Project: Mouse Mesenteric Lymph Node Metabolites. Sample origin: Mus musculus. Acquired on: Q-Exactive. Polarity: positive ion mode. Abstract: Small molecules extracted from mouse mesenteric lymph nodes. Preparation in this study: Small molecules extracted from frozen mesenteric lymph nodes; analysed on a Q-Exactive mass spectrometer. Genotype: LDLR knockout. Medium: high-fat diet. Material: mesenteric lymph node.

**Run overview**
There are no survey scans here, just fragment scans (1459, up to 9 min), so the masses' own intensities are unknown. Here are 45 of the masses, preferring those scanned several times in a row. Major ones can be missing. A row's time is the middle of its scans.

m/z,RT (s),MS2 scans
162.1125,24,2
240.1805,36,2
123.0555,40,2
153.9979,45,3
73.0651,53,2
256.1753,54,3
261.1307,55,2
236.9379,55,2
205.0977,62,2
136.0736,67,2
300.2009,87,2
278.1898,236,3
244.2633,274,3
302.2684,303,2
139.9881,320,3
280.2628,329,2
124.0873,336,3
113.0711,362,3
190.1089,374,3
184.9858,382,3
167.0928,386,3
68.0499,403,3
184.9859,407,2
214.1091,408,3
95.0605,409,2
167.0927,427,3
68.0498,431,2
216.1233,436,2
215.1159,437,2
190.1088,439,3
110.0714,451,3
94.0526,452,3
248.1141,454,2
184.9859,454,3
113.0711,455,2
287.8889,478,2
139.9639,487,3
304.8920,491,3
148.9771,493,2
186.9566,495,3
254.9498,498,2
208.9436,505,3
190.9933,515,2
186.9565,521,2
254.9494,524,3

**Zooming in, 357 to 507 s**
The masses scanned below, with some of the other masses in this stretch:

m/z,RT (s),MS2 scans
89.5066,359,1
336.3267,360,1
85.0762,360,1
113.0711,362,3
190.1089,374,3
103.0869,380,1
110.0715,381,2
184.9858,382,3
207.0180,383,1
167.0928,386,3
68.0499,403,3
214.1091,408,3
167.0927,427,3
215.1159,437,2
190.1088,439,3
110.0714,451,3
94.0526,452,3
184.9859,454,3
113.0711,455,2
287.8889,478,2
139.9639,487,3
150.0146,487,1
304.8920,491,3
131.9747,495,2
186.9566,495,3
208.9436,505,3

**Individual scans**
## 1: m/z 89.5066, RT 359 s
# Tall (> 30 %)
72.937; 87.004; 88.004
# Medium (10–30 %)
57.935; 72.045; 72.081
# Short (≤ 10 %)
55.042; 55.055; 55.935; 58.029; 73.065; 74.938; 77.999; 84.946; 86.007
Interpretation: No confident formula. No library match.

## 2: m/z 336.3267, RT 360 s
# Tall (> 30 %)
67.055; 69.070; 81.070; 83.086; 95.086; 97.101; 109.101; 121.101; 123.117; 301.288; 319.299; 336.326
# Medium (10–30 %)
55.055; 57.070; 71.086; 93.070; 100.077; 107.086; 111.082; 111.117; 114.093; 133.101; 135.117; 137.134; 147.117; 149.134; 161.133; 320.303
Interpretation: Tentatively the lipid FA 22:2 amide (C22H41NO, [M+H]+).
Peak formulas, by exact mass:
- 336.326 = C22H42NO+ (precursor)
- 319.299 = C22H39O+ loss of NH3
- 301.288 = C22H37+ loss of H2O + NH3
- 161.133 = C12H17+
- 147.117 = C11H15+
- 135.117 = C10H15+
- 133.101 = C10H13+
- 123.117 = C9H15+
- 121.101 = C9H13+
- 111.117 = C8H15+
- 111.082 = C7H11O+
- 109.101 = C8H13+
- 107.086 = C8H11+
- 100.077 = C5H10NO+
- 97.101 = C7H13+
- 95.086 = C7H11+
- 93.070 = C7H9+
- 83.086 = C6H11+
- 81.070 = C6H9+
- 71.086 = C5H11+
- 69.070 = C5H9+
- 67.055 = C5H7+
- 57.070 = C4H9+
- 55.055 = C4H7+

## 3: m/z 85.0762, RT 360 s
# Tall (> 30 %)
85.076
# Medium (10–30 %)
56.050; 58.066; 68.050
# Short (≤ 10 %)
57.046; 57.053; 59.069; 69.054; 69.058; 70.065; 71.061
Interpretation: The ion is C4H9N2+.
Peak formulas, by exact mass:
- 85.076 = C4H9N2+ (precursor)
- 71.061 = C3H7N2+ loss of CH2
- 68.050 = C4H6N+ loss of NH3
- 58.066 = C3H8N+ loss of HCN
- 57.046 = C2H5N2+ loss of C2H4
- 56.050 = C3H6N+ loss of CH3N

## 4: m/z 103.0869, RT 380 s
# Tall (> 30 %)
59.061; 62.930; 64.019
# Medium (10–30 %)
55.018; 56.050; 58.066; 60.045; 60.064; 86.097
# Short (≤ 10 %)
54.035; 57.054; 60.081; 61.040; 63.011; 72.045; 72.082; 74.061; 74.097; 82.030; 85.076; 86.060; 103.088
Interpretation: Ion C4H11N2O+, likely [M+H]+ of C4H10N2O; structure open.
Peak formulas, by exact mass:
- 103.088 = C4H11N2O+ (precursor)
- 86.060 = C4H8NO+ loss of NH3
- 85.076 = C4H9N2+ loss of H2O
- 60.081 = C3H10N+ loss of HNCO
- 60.045 = C2H6NO+ loss of C2H5N
- 59.061 = C2H7N2+ loss of C2H4O
- 58.066 = C3H8N+ loss of CH3NO
- 56.050 = C3H6N+ loss of CH5NO
- 55.018 = C3H3O+

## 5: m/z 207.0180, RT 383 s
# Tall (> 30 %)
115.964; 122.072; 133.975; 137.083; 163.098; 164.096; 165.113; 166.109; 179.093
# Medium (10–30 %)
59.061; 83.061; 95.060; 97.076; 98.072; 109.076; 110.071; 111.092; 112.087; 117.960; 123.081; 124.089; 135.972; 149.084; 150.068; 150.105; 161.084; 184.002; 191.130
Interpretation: Low-mass fragments fit 95.060 C5H7N2+, 83.061 C4H7N2+, 59.061 C2H7N2+. No confident formula. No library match.

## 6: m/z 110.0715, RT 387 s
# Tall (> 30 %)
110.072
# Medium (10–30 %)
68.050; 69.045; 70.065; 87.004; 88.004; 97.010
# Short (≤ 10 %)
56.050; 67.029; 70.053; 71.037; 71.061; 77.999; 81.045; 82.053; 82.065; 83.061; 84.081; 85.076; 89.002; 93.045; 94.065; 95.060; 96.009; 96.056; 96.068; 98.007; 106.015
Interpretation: The ion is C5H8N3+.

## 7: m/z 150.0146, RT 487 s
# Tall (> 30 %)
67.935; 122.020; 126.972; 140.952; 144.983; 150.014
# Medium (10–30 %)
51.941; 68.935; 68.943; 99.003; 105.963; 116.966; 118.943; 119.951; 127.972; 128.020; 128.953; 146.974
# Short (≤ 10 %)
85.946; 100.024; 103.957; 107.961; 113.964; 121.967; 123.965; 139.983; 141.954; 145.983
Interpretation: Likely inorganic or metal-containing ion.

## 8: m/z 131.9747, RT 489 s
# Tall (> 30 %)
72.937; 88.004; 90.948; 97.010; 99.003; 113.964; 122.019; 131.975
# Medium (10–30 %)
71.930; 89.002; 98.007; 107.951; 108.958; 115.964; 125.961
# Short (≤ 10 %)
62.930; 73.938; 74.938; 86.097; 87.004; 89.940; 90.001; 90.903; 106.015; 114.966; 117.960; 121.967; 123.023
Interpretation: Likely inorganic or metal-containing ion.

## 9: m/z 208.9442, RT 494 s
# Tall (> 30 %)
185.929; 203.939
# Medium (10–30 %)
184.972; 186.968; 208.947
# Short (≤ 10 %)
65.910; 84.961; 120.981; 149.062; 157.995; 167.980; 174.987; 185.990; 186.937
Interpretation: Likely inorganic or metal-containing ion.

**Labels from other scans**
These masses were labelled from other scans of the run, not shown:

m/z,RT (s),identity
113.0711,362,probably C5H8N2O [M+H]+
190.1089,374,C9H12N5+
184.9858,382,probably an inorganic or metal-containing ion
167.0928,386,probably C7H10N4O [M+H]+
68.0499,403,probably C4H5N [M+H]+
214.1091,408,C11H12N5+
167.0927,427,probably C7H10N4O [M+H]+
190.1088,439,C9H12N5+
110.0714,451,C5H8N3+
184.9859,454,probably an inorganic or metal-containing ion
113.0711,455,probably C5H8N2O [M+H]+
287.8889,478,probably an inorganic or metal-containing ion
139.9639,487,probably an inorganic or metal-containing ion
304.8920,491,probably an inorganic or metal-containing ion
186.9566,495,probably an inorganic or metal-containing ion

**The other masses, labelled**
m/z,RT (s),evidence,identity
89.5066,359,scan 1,unassigned
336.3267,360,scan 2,"tentatively FA 22:2 amide, C22H41NO [M+H]+, usually a lab contaminant"
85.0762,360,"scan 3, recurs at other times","C4H9N2+ (perhaps background, or a peak's tail)"
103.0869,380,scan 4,probably C4H10N2O [M+H]+
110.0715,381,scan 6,probably C5H8N3+
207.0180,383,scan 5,unassigned
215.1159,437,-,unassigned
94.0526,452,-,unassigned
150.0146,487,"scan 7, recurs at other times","probably an inorganic or metal-containing ion (perhaps background, or a peak's tail)"
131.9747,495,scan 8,probably an inorganic or metal-containing ion
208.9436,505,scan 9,probably an inorganic or metal-containing ion